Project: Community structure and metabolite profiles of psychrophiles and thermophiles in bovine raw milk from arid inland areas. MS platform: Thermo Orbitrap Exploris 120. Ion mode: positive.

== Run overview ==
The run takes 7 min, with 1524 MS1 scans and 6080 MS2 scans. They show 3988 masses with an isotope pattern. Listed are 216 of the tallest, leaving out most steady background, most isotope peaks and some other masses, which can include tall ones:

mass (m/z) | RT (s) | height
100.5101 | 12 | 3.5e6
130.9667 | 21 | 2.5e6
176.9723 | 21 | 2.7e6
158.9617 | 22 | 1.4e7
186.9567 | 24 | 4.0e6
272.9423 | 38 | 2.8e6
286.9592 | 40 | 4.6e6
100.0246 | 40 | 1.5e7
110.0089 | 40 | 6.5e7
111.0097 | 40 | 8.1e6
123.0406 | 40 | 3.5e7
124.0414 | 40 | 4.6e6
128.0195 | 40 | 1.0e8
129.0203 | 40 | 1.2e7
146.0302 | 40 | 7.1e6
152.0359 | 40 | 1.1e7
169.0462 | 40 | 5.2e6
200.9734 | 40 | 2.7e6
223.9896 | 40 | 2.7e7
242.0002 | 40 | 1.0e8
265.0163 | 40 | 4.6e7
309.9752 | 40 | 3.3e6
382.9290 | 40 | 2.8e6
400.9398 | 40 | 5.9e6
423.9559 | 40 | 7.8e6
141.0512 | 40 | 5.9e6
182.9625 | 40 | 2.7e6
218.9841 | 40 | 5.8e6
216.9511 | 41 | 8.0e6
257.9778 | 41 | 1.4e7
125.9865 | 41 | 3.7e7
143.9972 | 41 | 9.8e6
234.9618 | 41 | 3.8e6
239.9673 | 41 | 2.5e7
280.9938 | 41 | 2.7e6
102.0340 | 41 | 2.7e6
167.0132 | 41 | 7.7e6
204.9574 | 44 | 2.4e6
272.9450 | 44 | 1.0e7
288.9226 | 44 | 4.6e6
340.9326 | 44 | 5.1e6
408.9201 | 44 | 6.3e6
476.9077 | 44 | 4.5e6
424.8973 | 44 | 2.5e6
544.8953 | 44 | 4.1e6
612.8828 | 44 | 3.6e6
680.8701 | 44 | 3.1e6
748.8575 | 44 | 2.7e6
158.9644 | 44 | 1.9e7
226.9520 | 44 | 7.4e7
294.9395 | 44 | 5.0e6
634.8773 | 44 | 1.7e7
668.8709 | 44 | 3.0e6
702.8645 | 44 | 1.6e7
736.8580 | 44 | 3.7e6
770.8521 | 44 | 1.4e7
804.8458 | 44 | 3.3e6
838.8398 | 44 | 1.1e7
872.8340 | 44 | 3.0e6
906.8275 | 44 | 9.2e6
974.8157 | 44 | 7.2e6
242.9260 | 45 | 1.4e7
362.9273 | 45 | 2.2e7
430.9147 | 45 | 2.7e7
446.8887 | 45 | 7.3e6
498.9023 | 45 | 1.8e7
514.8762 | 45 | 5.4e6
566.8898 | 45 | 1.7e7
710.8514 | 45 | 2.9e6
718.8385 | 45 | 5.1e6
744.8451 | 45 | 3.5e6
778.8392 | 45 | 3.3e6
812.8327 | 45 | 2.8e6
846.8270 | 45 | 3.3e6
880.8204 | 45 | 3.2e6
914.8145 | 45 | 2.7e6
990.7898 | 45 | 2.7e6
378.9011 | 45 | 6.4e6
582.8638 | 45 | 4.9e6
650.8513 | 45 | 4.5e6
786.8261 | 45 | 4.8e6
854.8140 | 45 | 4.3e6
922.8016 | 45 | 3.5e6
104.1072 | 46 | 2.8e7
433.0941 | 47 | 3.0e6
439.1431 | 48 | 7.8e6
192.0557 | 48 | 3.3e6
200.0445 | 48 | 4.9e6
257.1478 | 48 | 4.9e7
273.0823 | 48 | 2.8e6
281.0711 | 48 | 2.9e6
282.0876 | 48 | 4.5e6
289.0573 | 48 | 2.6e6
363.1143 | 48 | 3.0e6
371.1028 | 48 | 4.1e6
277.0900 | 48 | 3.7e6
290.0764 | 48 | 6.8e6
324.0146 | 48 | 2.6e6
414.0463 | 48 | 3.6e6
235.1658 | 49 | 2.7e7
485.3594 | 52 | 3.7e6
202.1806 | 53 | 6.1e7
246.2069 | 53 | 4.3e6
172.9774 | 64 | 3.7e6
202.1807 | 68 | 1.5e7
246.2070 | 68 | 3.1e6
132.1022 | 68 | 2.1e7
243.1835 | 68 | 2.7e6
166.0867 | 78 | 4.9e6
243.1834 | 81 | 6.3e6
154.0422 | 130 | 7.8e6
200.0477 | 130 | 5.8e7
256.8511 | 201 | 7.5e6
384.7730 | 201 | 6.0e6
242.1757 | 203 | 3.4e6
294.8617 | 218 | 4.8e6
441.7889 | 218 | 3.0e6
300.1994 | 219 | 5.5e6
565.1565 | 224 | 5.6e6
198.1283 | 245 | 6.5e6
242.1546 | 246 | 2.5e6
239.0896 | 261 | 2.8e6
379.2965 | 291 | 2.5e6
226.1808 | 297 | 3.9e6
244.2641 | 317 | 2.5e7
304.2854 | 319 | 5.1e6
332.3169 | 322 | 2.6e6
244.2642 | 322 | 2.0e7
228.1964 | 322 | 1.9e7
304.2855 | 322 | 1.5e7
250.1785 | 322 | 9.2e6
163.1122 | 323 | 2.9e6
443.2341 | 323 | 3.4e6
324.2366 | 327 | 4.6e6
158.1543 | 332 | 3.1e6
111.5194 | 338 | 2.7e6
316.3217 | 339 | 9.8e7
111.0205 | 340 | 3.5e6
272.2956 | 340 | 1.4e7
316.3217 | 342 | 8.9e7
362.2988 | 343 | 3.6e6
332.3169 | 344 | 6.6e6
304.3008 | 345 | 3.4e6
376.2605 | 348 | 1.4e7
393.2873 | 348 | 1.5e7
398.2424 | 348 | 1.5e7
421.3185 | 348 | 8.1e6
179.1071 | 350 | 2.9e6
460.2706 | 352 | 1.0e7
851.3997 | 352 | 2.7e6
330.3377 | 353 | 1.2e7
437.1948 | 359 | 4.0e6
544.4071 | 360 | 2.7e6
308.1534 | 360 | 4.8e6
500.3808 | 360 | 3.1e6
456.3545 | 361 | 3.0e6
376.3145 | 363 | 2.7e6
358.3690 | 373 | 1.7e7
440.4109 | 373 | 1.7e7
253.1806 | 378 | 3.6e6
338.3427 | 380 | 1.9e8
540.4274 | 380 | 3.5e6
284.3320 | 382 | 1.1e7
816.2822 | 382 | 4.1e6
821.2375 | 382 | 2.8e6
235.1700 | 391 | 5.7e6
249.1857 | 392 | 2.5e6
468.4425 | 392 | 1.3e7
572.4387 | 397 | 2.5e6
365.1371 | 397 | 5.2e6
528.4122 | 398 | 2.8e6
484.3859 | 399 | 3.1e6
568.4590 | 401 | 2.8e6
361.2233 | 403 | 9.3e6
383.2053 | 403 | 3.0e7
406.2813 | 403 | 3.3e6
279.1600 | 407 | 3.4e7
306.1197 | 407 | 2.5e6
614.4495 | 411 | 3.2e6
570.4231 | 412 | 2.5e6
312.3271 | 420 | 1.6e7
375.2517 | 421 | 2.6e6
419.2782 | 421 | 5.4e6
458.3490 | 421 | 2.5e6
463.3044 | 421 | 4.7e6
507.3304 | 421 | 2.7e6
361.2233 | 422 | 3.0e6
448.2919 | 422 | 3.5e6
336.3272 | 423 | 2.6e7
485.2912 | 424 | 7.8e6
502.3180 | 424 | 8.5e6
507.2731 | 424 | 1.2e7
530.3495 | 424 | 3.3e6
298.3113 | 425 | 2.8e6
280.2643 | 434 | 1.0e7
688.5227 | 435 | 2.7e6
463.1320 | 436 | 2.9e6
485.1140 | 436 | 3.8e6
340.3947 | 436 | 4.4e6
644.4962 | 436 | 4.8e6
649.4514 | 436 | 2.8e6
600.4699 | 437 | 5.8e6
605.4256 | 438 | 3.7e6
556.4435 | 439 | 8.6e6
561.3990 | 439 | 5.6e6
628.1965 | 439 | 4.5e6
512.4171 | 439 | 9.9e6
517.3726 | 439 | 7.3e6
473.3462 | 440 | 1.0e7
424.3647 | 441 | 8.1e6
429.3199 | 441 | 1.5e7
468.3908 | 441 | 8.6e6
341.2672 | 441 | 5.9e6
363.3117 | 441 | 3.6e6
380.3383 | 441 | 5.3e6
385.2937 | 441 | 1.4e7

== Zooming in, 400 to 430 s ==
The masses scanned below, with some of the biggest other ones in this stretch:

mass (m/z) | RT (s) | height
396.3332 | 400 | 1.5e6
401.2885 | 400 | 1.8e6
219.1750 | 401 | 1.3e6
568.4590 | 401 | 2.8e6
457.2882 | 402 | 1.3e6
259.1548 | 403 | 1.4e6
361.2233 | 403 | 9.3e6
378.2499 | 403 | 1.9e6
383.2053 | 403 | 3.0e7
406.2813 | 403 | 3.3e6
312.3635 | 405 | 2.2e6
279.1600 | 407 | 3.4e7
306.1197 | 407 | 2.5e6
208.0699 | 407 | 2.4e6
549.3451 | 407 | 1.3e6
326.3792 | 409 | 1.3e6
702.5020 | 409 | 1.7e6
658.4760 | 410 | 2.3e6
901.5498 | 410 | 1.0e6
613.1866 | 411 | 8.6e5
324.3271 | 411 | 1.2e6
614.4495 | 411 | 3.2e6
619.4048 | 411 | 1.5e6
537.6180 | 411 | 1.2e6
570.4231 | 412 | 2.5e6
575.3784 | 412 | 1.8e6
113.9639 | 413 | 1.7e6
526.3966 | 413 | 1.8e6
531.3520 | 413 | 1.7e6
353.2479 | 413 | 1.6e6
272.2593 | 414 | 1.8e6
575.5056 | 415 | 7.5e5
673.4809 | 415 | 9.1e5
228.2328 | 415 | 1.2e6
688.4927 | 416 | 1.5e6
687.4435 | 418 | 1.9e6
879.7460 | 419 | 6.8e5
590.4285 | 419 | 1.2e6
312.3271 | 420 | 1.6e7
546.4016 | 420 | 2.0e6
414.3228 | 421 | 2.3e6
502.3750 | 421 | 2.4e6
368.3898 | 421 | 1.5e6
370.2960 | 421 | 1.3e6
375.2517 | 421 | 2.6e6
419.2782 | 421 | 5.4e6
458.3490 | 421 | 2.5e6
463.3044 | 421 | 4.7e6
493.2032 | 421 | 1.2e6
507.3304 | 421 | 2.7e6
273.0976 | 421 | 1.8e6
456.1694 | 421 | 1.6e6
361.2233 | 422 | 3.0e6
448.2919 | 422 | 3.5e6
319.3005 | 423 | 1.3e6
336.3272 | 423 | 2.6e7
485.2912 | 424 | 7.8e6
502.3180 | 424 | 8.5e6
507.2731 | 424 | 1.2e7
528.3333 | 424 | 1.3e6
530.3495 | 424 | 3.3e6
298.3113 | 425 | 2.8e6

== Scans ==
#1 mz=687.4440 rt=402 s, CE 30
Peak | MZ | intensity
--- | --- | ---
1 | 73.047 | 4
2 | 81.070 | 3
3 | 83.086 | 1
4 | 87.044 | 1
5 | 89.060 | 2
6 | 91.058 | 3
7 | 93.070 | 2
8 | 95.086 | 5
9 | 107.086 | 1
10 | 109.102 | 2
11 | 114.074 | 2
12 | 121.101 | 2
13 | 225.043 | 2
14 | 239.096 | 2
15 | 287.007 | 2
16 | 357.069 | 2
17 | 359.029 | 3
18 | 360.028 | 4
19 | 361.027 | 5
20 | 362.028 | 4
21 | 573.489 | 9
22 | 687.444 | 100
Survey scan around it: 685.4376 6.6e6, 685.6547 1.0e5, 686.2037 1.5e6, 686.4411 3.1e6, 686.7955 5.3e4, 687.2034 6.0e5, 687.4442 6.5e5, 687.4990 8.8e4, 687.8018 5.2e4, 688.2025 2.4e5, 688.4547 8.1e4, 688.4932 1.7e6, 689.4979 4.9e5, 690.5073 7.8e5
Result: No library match. No formula scored well. Small ions: 121.101 C9H13+, 109.102 C8H13+, 107.086 C8H11+, 95.086 C7H11+, 93.070 C7H9+, 89.060 C4H9O2+, 87.044 C4H7O2+, 83.086 C6H11+, 81.070 C6H9+. The spectrum may be mixed.

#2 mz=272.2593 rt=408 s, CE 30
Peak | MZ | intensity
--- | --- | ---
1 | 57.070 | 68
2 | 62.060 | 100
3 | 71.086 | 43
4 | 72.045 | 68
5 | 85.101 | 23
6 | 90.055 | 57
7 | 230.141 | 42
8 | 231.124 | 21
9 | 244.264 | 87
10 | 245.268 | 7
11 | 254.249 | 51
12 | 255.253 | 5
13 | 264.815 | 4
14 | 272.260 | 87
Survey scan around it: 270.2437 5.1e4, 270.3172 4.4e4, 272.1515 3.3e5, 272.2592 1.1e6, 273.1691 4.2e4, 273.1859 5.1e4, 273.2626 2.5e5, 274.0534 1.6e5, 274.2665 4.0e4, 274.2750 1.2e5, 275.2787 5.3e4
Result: Fragments are those of a N-acylethanolamine. Mass fits NAE 14:0, C16H33NO2, as [M+H]+. The spectrum gives chain length, not branching or attachment site.
Assigned peaks:
  272.260 C16H34NO2+ (precursor)
  254.249 C16H32NO+ loss of H2O
  244.264 C15H34NO+ loss of CO
  90.055 C3H8NO2+ loss of C13H26
  85.101 C6H13+ loss of C10H21NO2
  72.045 C3H6NO+
  71.086 C5H11+
  62.060 C2H8NO+
  57.070 C4H9+

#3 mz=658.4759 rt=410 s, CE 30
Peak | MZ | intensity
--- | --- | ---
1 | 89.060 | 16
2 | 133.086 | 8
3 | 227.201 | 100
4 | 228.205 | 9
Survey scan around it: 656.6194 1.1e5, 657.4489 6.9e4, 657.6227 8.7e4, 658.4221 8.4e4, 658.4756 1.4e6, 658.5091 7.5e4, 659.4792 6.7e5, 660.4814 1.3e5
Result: [M+NH4]+ of C32H64O12; probably CCCCCCCCCCCC(=O)OCCOCCOCCOCCOCCOCCOCCOCCOCCOCCO or a near isomer. Class: Fatty Acyls.
Assigned peaks:
  227.201 C14H27O2+
  133.086 C6H13O3+
  89.060 C4H9O2+

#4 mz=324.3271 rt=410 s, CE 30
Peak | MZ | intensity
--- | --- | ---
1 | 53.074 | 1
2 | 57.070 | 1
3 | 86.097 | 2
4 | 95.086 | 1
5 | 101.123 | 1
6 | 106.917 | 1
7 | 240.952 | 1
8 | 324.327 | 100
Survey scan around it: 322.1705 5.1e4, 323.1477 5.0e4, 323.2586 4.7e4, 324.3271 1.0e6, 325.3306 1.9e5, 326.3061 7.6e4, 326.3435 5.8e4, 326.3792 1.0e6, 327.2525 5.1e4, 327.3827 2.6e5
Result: Ion formula C21H42NO+; adduct and structure open.
Assigned peaks:
  324.327 C21H42NO+ (precursor)
  95.086 C7H11+
  86.097 C5H12N+
  57.070 C4H9+

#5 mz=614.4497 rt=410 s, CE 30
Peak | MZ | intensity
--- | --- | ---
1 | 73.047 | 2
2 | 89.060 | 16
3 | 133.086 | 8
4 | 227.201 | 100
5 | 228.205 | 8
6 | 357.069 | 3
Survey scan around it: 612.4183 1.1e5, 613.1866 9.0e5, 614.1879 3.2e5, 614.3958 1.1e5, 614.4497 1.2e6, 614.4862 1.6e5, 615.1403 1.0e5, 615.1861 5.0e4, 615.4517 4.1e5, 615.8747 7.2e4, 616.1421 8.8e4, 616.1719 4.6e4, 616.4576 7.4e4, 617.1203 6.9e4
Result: [M+NH4]+ of C30H60O11; a weak lead is CCCCCCCCCCCC(=O)OCCOCCOCCOCCOCCOCCOCCOCCOCCO or something close to it. Class: Fatty Acyls.
Assigned peaks:
  227.201 C14H27O2+
  133.086 C6H13O3+
  89.060 C4H9O2+

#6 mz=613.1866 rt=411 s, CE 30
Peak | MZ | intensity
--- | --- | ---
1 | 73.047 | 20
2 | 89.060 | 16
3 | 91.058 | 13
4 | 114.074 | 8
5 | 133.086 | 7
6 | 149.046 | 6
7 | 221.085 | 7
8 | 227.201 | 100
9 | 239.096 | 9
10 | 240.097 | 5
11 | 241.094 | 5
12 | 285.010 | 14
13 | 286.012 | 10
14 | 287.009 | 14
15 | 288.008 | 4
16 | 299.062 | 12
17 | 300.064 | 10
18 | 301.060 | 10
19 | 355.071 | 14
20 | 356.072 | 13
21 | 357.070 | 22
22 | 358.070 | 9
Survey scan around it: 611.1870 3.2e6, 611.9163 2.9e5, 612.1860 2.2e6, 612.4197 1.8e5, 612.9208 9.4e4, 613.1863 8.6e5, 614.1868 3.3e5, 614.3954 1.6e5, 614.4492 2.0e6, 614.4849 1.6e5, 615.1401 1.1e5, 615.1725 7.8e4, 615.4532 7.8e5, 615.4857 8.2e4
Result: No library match. No formula scored well. Small ions: 133.086 C6H13O3+, 89.060 C4H9O2+.

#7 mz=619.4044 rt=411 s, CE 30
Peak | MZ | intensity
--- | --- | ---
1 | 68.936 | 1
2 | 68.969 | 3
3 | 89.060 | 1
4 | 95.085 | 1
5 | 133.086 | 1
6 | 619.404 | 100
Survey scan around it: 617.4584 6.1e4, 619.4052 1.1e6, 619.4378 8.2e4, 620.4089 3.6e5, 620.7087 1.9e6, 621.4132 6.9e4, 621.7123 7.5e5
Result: Comes out with scan 5, and the two masses fit one molecule, C30H60O11, as [M+NH4]+ there and [M+Na]+ here. The ion is then C30H60NaO11+.

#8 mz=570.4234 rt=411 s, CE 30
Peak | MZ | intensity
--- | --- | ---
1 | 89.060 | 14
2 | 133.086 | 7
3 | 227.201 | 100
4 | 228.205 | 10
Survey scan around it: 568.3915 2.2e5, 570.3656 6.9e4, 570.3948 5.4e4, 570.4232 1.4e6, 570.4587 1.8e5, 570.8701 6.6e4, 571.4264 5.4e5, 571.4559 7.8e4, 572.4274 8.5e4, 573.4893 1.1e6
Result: [M+NH4]+ of C28H56O10; probably CCCCCCCCCCCC(=O)OCCOCCOCCOCCOCCOCCOCCOCCO or a near isomer. Class: Fatty Acyls.
Assigned peaks:
  227.201 C14H27O2+
  133.086 C6H13O3+
  89.060 C4H9O2+

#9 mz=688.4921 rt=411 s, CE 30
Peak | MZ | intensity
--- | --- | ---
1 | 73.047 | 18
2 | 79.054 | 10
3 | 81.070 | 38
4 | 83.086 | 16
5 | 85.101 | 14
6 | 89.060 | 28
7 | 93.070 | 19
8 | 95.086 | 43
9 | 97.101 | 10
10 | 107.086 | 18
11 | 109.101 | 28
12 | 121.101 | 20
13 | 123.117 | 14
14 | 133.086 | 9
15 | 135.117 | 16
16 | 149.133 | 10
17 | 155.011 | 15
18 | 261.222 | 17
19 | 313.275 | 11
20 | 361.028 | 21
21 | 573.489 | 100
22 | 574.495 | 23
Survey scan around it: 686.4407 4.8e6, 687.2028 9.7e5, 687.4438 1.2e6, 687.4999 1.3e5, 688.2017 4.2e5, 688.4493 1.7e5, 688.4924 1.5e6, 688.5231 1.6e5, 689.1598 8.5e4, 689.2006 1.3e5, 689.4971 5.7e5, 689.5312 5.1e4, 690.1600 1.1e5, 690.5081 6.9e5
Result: Ion formula C37H71NO8P+; adduct and structure open. Class: Glycerophospholipids.
Assigned peaks:
  313.275 C19H37O3+
  261.222 C18H29O+
  155.011 C3H8O5P+
  149.133 C11H17+
  135.117 C10H15+
  123.117 C9H15+
  121.101 C9H13+
  109.101 C8H13+
  107.086 C8H11+
  97.101 C7H13+
  95.086 C7H11+
  93.070 C7H9+
  85.101 C6H13+
  83.086 C6H11+
  81.070 C6H9+
  79.054 C6H7+

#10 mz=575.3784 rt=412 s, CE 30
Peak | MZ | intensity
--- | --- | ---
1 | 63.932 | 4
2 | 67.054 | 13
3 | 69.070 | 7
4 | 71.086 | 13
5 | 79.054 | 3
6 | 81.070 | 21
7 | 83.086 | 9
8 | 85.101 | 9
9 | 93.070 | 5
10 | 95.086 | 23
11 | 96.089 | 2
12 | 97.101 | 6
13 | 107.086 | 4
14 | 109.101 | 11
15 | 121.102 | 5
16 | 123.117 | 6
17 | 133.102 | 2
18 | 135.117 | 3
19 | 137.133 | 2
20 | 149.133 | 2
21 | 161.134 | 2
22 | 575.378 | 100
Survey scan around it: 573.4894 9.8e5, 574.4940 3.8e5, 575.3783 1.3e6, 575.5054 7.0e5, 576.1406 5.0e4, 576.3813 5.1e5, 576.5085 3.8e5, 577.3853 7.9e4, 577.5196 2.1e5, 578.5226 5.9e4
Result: Appears at about the same time as scan 8, and the two masses fit one molecule, C28H56O10, as [M+NH4]+ there and [M+Na]+ here. [M+Na]+ of C28H56O10; probably CCCCCCCCCCCC(=O)OCCOCCOCCOCCOCCOCCOCCOCCO or a near isomer. Class: Fatty Acyls. Another ion of the same compound would help confirm this.
Assigned peaks:
  575.378 C28H56NaO10+ (precursor)
  161.134 C12H17+
  149.133 C11H17+
  137.133 C10H17+
  135.117 C10H15+
  133.102 C10H13+
  123.117 C9H15+
  121.102 C9H13+
  109.101 C8H13+
  107.086 C8H11+
  97.101 C7H13+
  95.086 C7H11+
  93.070 C7H9+
  85.101 C6H13+
  83.086 C6H11+
  81.070 C6H9+
  79.054 C6H7+
  71.086 C5H11+
  69.070 C5H9+
  67.054 C5H7+

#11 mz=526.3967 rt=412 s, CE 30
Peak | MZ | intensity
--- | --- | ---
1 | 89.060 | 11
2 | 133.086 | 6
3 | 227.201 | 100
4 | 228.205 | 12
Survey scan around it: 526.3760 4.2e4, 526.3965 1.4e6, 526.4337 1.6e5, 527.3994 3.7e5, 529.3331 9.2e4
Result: [M+NH4]+ of C26H52O9; a weak lead is CCCCCCCCCCCC(=O)OCCOCCOCCOCCOCCOCCOCCO or something close to it.
Assigned peaks:
  227.201 C14H27O2+
  133.086 C6H13O3+
  89.060 C4H9O2+

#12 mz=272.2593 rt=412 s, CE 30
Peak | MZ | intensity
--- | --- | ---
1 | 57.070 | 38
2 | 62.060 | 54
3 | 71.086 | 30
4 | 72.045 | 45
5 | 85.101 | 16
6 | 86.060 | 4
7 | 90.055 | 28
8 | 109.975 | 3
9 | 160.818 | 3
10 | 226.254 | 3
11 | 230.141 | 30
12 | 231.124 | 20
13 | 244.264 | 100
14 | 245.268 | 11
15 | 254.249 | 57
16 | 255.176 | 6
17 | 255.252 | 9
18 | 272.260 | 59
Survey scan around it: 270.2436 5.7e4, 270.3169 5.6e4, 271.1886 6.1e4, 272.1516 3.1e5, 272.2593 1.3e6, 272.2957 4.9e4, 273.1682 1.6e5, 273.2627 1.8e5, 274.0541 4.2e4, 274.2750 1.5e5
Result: Level 3: NAE 14:0 | C16H33NO2 | [M+H]+. The spectrum gives chain length, not branching or attachment site.
Assigned peaks:
  272.260 C16H34NO2+ (precursor)
  254.249 C16H32NO+ loss of H2O
  244.264 C15H34NO+ loss of CO
  90.055 C3H8NO2+ loss of C13H26
  86.060 C4H8NO+ loss of C12H26O
  85.101 C6H13+ loss of C10H21NO2
  72.045 C3H6NO+
  71.086 C5H11+
  62.060 C2H8NO+
  57.070 C4H9+

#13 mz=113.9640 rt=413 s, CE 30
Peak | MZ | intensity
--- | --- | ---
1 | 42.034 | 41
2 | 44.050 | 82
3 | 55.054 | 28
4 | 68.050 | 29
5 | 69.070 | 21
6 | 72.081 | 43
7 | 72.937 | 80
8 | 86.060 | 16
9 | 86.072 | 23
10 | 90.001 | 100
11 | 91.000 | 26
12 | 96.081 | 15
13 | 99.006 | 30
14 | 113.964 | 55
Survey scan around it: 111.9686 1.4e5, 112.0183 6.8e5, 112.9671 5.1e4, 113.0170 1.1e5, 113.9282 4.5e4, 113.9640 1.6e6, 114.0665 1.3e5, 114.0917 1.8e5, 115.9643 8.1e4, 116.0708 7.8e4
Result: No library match. No formula scored well.

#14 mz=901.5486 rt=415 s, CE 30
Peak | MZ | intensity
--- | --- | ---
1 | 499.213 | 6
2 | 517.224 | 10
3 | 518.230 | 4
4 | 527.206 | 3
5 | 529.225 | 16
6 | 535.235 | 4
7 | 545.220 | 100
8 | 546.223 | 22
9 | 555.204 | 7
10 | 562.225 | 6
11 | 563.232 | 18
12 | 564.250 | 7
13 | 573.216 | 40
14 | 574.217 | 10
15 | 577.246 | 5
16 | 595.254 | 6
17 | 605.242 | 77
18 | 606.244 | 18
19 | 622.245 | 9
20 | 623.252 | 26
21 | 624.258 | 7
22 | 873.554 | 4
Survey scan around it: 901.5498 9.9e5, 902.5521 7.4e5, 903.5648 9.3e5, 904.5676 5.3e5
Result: Likely formula C55H72N4O7 ([M+H]+, ion C55H73N4O7+). Class: Tetrapyrroles and derivatives.
Assigned peaks:
  873.554 C54H73N4O6+ loss of CO
  623.252 C35H35N4O7+
  605.242 C35H33N4O6+
  577.246 C34H33N4O5+
  573.216 C34H29N4O5+
  564.250 C34H34N3O5+
  562.225 C35H32NO6+
  545.220 C33H29N4O4+
  529.225 C33H29N4O3+
  518.230 C29H32N3O6+

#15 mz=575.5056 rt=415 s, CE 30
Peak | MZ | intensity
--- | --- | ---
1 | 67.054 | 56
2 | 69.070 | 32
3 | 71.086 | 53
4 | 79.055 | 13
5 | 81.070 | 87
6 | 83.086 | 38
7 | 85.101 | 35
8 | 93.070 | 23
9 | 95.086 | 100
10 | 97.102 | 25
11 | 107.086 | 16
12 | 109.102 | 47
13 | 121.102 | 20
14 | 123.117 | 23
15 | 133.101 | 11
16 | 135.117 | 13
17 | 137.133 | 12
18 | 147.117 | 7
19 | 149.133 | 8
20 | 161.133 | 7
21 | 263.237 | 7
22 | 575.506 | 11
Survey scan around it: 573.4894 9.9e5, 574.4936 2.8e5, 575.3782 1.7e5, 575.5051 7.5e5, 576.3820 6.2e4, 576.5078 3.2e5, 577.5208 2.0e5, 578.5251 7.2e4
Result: Ion formula C37H67O4+; adduct and structure open. Class: Glycerolipids.
Assigned peaks:
  575.506 C37H67O4+ (precursor)
  263.237 C18H31O+
  161.133 C12H17+
  149.133 C11H17+
  147.117 C11H15+
  137.133 C10H17+
  135.117 C10H15+
  133.101 C10H13+
  123.117 C9H15+
  121.102 C9H13+
  109.102 C8H13+
  107.086 C8H11+
  97.102 C7H13+
  95.086 C7H11+
  93.070 C7H9+
  85.101 C6H13+
  83.086 C6H11+
  81.070 C6H9+
  79.055 C6H7+
  71.086 C5H11+
  69.070 C5H9+
  67.054 C5H7+

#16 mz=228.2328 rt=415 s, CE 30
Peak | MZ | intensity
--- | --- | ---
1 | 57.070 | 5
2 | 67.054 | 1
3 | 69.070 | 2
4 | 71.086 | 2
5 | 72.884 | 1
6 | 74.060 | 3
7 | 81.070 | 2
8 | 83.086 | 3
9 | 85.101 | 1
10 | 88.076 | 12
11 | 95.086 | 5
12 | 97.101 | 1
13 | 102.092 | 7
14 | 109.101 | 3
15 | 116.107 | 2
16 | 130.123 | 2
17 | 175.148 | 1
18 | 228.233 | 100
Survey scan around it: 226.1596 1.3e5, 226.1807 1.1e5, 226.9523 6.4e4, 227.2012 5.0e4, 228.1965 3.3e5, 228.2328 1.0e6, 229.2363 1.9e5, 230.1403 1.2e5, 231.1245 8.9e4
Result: [M+H]+ of C14H29NO: Tetradecanamide, CCCCCCCCCCCCCC(N)=O, or an isomer much like it. Class: Fatty Acyls.
Assigned peaks:
  228.233 C14H30NO+ (precursor)
  130.123 C7H16NO+ loss of C7H14
  116.107 C6H14NO+ loss of C8H16
  109.101 C8H13+
  102.092 C5H12NO+ loss of C9H18
  97.101 C7H13+ loss of C7H17NO
  95.086 C7H11+
  88.076 C4H10NO+ loss of C10H20
  85.101 C6H13+ loss of C8H17NO
  83.086 C6H11+ loss of C8H19NO
  81.070 C6H9+
  74.060 C3H8NO+ loss of C11H22
  71.086 C5H11+ loss of C9H19NO
  69.070 C5H9+ loss of C9H21NO
  67.054 C5H7+
  57.070 C4H9+ loss of C10H21NO

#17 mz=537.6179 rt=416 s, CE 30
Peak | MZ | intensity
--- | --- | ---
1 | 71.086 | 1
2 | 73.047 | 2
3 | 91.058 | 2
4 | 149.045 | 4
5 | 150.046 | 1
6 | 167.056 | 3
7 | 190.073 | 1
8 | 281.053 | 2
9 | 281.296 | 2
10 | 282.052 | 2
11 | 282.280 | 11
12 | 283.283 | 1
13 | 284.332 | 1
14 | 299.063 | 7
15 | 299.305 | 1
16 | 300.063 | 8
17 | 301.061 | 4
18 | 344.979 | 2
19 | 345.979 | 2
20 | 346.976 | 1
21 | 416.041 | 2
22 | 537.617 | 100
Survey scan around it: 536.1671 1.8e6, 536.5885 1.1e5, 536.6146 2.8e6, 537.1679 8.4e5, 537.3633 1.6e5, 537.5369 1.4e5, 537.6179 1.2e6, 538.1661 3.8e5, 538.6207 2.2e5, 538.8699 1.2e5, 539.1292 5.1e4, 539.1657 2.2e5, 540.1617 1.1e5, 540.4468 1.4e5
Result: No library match. No formula scored well. Small ions: 149.045 C5H9O5+, 71.086 C5H11+. The spectrum may be mixed.

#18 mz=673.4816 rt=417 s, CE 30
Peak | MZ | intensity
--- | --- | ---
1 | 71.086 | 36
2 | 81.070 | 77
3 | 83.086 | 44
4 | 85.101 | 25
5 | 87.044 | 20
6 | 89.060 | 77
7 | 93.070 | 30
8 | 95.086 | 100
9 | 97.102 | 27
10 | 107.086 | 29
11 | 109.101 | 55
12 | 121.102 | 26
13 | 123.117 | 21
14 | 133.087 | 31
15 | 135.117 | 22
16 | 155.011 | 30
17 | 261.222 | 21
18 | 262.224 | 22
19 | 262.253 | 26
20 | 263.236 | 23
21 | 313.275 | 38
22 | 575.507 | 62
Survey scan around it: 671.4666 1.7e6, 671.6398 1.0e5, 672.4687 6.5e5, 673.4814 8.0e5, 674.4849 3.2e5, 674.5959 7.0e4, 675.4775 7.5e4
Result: Likely formula C37H69O8P ([M+H]+, ion C37H70O8P+). Class: Glycerophospholipids. A better scan would help confirm this.
Assigned peaks:
  313.275 C19H37O3+
  261.222 C18H29O+
  155.011 C3H8O5P+
  135.117 C10H15+
  123.117 C9H15+
  121.102 C9H13+
  109.101 C8H13+
  107.086 C8H11+
  97.102 C7H13+
  95.086 C7H11+
  93.070 C7H9+
  87.044 C4H7O2+
  85.101 C6H13+
  83.086 C6H11+
  81.070 C6H9+
  71.086 C5H11+

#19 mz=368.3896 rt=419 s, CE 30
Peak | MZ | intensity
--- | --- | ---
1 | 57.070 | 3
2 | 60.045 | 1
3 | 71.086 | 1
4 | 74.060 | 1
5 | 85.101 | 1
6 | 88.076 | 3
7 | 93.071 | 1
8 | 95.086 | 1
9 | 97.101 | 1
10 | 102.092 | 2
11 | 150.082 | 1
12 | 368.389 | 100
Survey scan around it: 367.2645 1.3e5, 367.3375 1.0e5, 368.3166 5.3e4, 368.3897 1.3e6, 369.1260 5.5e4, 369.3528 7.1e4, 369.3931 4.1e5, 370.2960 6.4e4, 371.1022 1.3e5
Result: Likely formula C24H49NO ([M+H]+, ion C24H50NO+).
Ranked candidates for C24H49NO [M+H]+:
  tetracosanamide, CCCCCCCCCCCCCCCCCCCCCCCC(N)=O (39%)
  not listed (61%)
Assigned peaks:
  368.389 C24H50NO+ (precursor)
  102.092 C5H12NO+
  97.101 C7H13+
  95.086 C7H11+
  93.071 C7H9+
  88.076 C4H10NO+
  85.101 C6H13+
  74.060 C3H8NO+
  71.086 C5H11+
  60.045 C2H6NO+
  57.070 C4H9+

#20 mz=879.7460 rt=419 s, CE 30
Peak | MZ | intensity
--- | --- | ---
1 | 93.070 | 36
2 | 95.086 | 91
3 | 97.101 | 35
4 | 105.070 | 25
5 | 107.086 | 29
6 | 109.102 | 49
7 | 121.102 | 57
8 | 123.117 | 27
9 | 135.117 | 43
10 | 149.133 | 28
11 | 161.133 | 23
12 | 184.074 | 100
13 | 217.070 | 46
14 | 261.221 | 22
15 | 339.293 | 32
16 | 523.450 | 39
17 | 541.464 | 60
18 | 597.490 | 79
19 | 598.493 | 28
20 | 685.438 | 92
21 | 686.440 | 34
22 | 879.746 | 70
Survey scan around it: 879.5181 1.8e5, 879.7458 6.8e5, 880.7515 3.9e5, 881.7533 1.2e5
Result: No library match. No formula scored well. Small ions: 161.133 C12H17+, 149.133 C11H17+, 135.117 C10H15+, 123.117 C9H15+, 121.102 C9H13+, 109.102 C8H13+, 107.086 C8H11+, 105.070 C8H9+, 97.101 C7H13+, 95.086 C7H11+, 93.070 C7H9+.

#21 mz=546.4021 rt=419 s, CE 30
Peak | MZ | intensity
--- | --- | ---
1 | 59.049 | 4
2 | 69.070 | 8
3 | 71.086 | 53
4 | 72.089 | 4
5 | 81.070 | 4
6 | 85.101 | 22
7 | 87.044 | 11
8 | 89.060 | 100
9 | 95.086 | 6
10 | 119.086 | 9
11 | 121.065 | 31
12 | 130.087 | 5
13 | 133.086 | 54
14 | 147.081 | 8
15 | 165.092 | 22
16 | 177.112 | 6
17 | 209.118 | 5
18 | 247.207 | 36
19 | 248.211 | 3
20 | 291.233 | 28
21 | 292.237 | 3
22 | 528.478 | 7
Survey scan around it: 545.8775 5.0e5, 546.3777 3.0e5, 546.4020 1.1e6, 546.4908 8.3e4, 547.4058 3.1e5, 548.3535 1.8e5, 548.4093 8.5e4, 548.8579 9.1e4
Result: Likely formula C29H52O8 ([M+NH4]+, ion C29H56NO8+). Class: Phenol ethers.
Ranked candidates for C29H52O8 [M+NH4]+:
  CCCCCCCCCc1ccc(OCCOCCOCCOCCOCCOCCOCCO)cc1 (49%)
  CCCCCCC(C)(C)c1ccc(OCCOCCOCCOCCOCCOCCOCCO)cc1 (6%)
  CCC(C)CCC(CC)c1ccc(OCCOCCOCCOCCOCCOCCOCCO)cc1 (5%)
  CC(C)CCCCCCc1ccc(OCCOCCOCCOCCOCCOCCOCCO)cc1 (3%)
  not listed (37%)
Assigned peaks:
  291.233 C19H31O2+
  247.207 C17H27O+
  209.118 C12H17O3+
  165.092 C10H13O2+
  147.081 C10H11O+
  121.065 C8H9O+
  119.086 C9H11+
  95.086 C7H11+
  87.044 C4H7O2+
  85.101 C6H13+
  71.086 C5H11+
  69.070 C5H9+
  59.049 C3H7O+

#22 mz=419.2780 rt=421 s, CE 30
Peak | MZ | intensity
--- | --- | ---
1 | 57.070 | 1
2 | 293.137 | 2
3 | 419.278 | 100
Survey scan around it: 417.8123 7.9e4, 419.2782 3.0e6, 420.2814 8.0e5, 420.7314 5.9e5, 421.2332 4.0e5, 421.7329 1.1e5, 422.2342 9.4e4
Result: [M+Na]+ of C23H40O5; a weak lead is nonoxynol 4, CCCCCCCCCc1ccc(OCCOCCOCCOCCO)cc1 or something close to it. Another ion of the same compound would help confirm this.
Assigned peaks:
  419.278 C23H40NaO5+ (precursor)
  293.137 C14H22NaO5+ loss of C9H18
  57.070 C4H9+

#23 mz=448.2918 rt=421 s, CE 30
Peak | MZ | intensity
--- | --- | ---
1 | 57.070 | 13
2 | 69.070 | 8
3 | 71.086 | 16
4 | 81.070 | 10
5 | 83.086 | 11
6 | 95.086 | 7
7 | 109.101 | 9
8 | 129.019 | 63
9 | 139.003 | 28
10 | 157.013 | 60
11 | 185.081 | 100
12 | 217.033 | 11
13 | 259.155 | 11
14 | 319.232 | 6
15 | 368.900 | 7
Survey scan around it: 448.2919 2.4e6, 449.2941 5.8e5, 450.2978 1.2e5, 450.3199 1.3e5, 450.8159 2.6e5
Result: Likely formula C22H38O8 ([M+NH4]+, ion C22H42NO8+).
Assigned peaks:
  259.155 C13H23O5+ loss of C9H19NO3
  185.081 C9H13O4+
  157.013 C6H5O5+
  129.019 C5H5O4+
  109.101 C8H13+
  95.086 C7H11+
  83.086 C6H11+
  81.070 C6H9+
  71.086 C5H11+
  69.070 C5H9+
  57.070 C4H9+

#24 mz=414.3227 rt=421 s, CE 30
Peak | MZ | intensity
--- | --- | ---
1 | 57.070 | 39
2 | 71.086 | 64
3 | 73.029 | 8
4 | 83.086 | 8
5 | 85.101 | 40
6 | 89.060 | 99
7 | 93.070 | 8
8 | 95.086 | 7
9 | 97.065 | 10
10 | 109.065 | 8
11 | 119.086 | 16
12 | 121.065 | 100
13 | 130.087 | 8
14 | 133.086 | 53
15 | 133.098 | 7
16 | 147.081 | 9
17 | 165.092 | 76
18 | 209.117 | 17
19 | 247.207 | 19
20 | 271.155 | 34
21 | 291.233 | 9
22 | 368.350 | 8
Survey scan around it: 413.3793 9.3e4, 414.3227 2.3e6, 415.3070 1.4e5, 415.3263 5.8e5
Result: Appears at about the same time as scan 22, and together they fit one molecule, C23H40O5, as [M+Na]+ there and [M+NH4]+ here. So this ion is probably C23H44NO5+.
Assigned peaks:
  271.155 C14H23O5+ loss of C9H21N
  209.117 C12H17O3+
  165.092 C10H13O2+
  147.081 C10H11O+
  121.065 C8H9O+
  119.086 C9H11+
  109.065 C7H9O+
  97.065 C6H9O+
  95.086 C7H11+
  93.070 C7H9+
  85.101 C6H13+
  83.086 C6H11+
  73.029 C3H5O2+
  71.086 C5H11+
  57.070 C4H9+

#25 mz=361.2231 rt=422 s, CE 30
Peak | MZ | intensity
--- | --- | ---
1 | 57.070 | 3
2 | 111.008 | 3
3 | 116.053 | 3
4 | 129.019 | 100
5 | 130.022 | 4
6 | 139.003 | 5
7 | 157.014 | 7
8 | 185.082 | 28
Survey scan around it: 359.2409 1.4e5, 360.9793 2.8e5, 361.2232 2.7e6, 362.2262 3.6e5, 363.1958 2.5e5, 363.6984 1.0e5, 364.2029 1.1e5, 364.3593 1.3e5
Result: Tributyl citrate, C18H32O7, [M+H]+, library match (level 2). SMILES CCCCOC(=O)CC(O)(CC(=O)OCCCC)C(=O)OCCCC Regioisomers cannot be ruled out by MS2. Compound class: Carboxylic acids and derivatives.
Assigned peaks:
  185.082 C9H13O4+ loss of C9H20O3
  157.014 C6H5O5+
  129.019 C5H5O4+
  111.008 C5H3O3+
  57.070 C4H9+ (*CCCC)

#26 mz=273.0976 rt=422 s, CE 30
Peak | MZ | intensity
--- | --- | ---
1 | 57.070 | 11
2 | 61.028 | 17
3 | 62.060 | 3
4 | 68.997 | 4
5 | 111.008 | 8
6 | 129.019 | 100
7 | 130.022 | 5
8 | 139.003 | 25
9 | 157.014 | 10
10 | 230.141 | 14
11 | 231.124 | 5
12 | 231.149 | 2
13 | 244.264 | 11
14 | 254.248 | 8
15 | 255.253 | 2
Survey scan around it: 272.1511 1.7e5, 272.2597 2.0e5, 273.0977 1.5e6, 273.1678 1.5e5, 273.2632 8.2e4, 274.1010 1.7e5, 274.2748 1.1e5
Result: Ion formula C12H17O7+; adduct and structure open. Class: Carboxylic acids and derivatives.
Assigned peaks:
  157.014 C6H5O5+ loss of C6H12O2
  129.019 C5H5O4+ loss of C7H12O3
  111.008 C5H3O3+ loss of C7H14O4
  68.997 C3HO2+
  61.028 C2H5O2+
  57.070 C4H9+

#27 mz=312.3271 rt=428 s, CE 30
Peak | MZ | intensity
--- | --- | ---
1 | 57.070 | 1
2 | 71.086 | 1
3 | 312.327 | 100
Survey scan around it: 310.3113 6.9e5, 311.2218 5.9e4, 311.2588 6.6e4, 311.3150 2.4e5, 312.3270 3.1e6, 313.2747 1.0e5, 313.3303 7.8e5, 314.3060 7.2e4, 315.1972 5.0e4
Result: Ion formula C20H42NO+; adduct and structure open. A better scan would help confirm this.
Assigned peaks:
  312.327 C20H42NO+ (precursor)
  71.086 C5H11+
  57.070 C4H9+

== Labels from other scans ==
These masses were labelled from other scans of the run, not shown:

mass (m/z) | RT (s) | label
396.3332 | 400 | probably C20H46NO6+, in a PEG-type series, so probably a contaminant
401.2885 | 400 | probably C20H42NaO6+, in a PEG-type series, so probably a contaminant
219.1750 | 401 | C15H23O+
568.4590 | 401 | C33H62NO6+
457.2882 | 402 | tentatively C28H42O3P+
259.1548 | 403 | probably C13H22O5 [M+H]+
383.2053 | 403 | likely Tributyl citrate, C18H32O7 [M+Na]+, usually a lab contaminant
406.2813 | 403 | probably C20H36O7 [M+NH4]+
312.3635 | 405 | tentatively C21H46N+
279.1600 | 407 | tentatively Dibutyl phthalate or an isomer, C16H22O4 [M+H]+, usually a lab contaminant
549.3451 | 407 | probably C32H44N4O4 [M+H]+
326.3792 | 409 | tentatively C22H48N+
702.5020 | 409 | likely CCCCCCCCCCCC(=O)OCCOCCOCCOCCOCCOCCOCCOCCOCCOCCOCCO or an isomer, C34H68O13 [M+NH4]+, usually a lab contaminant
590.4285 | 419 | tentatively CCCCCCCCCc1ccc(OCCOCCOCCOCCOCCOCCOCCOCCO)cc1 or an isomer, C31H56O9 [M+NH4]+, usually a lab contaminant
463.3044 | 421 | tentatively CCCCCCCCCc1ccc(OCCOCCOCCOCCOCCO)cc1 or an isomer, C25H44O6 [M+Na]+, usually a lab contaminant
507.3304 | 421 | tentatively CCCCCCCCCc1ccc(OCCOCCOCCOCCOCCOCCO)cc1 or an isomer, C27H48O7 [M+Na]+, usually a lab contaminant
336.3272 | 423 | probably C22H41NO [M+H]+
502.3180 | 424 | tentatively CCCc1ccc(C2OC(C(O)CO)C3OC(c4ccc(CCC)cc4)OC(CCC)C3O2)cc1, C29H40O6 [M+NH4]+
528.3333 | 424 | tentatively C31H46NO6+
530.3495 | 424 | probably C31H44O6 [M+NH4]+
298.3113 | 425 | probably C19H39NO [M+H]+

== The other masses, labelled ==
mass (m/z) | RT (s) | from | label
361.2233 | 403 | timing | probably [M+H]+ of the molecule that gives 383.2053 (likely Tributyl citrate), usually a lab contaminant
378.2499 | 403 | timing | probably [M+NH4]+ of the molecule that gives 383.2053 (likely Tributyl citrate), usually a lab contaminant
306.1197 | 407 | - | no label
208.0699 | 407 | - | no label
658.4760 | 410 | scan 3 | likely CCCCCCCCCCCC(=O)OCCOCCOCCOCCOCCOCCOCCOCCOCCOCCO or an isomer, C32H64O12 [M+NH4]+, usually a lab contaminant
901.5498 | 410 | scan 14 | probably C55H72N4O7 [M+H]+
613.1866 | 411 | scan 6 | no label
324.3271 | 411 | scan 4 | C21H42NO+
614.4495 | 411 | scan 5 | tentatively CCCCCCCCCCCC(=O)OCCOCCOCCOCCOCCOCCOCCOCCOCCO or an isomer, C30H60O11 [M+NH4]+, usually a lab contaminant
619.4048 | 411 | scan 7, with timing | probably [M+Na]+ of the molecule that gives 614.4495 (tentatively CCCCCCCCCCCC(=O)OCCOCCOCCOCCOCCOCCOCCOCCOCCO or an isomer), usually a lab contaminant
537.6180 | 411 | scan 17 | no label
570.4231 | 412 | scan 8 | likely CCCCCCCCCCCC(=O)OCCOCCOCCOCCOCCOCCOCCOCCO or an isomer, C28H56O10 [M+NH4]+, usually a lab contaminant
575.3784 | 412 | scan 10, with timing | probably [M+Na]+ of the molecule that gives 570.4231 (likely CCCCCCCCCCCC(=O)OCCOCCOCCOCCOCCOCCOCCOCCO or an isomer), usually a lab contaminant
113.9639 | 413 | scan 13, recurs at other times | no label (perhaps background, or a peak's tail)
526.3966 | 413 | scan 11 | tentatively CCCCCCCCCCCC(=O)OCCOCCOCCOCCOCCOCCOCCO or an isomer, C26H52O9 [M+NH4]+, usually a lab contaminant
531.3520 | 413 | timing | probably [M+Na]+ of the molecule that gives 526.3966 (tentatively CCCCCCCCCCCC(=O)OCCOCCOCCOCCOCCOCCOCCO or an isomer), usually a lab contaminant
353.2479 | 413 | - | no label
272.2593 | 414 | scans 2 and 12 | NAE 14:0, C16H33NO2 [M+H]+
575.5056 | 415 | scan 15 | C37H67O4+
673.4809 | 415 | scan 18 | probably C37H69O8P [M+H]+
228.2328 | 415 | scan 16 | Tetradecanamide or an isomer, C14H29NO [M+H]+, usually a lab contaminant
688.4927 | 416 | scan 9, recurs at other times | C37H71NO8P+ (perhaps background, or a peak's tail)
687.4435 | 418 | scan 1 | no label
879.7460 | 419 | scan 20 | no label
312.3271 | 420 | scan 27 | probably C20H42NO+
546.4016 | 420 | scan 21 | probably C29H52O8 [M+NH4]+, in a PEG-type series, so probably a contaminant
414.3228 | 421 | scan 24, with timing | probably [M+NH4]+ of the molecule that gives 419.2782 (tentatively nonoxynol 4 or an isomer), usually a lab contaminant
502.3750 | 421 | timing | probably [M+NH4]+ of the molecule that gives 507.3304 (tentatively CCCCCCCCCc1ccc(OCCOCCOCCOCCOCCOCCO)cc1 or an isomer), usually a lab contaminant
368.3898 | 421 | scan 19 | probably C24H49NO [M+H]+
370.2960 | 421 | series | likely an ethoxylated polymer, in a series with steps of C2H4O
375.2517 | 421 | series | likely an ethoxylated polymer, in a series with steps of C2H4O
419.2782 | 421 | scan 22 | tentatively nonoxynol 4 or an isomer, C23H40O5 [M+Na]+, usually a lab contaminant
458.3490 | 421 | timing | probably [M+NH4]+ of the molecule that gives 463.3044 (tentatively CCCCCCCCCc1ccc(OCCOCCOCCOCCOCCO)cc1 or an isomer), usually a lab contaminant
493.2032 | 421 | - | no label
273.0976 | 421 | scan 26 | C12H17O7+
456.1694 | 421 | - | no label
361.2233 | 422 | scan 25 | putatively Tributyl citrate, C18H32O7 [M+H]+, usually a lab contaminant
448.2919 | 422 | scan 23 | probably C22H38O8 [M+NH4]+
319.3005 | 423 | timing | probably [M+H-NH3]+ of the molecule that gives 336.3272 (C22H41NO)
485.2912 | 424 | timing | probably [M+H]+ of the molecule that gives 502.3180 (C29H40O6)
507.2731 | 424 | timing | probably [M+Na]+ of the molecule that gives 502.3180 (C29H40O6)

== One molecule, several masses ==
- At 403 s, 3 masses probably come from one molecule, likely Tributyl citrate (C18H32O7), usually a lab contaminant: 383.2053 [M+Na]+, 361.2233 [M+H]+ and 378.2499 [M+NH4]+.
- At 411 s, 2 masses probably come from one molecule, tentatively CCCCCCCCCCCC(=O)OCCOCCOCCOCCOCCOCCOCCOCCOCCO or an isomer (C30H60O11), usually a lab contaminant: 614.4495 [M+NH4]+ and 619.4048 [M+Na]+.
- At 412 s, 2 masses probably come from one molecule, likely CCCCCCCCCCCC(=O)OCCOCCOCCOCCOCCOCCOCCOCCO or an isomer (C28H56O10), usually a lab contaminant: 570.4231 [M+NH4]+ and 575.3784 [M+Na]+.
- At 413 s, 2 masses probably come from one molecule, tentatively CCCCCCCCCCCC(=O)OCCOCCOCCOCCOCCOCCOCCO or an isomer (C26H52O9), usually a lab contaminant: 526.3966 [M+NH4]+ and 531.3520 [M+Na]+.
- At 421 s, 2 masses probably come from one molecule, tentatively nonoxynol 4 or an isomer (C23H40O5), usually a lab contaminant: 419.2782 [M+Na]+ and 414.3228 [M+NH4]+.
- At 421 s, 2 masses probably come from one molecule, tentatively CCCCCCCCCc1ccc(OCCOCCOCCOCCOCCO)cc1 or an isomer (C25H44O6), usually a lab contaminant: 463.3044 [M+Na]+ and 458.3490 [M+NH4]+.
- At 421 s, 2 masses probably come from one molecule, tentatively CCCCCCCCCc1ccc(OCCOCCOCCOCCOCCOCCO)cc1 or an isomer (C27H48O7), usually a lab contaminant: 507.3304 [M+Na]+ and 502.3750 [M+NH4]+.
- At 423 s, 2 masses probably come from one molecule, C22H41NO: 336.3272 [M+H]+ and 319.3005 [M+H-NH3]+.
- At 424 s, 3 masses probably come from one molecule, tentatively CCCc1ccc(C2OC(C(O)CO)C3OC(c4ccc(CCC)cc4)OC(CCC)C3O2)cc1 (C29H40O6): 502.3180 [M+NH4]+, 485.2912 [M+H]+ and 507.2731 [M+Na]+.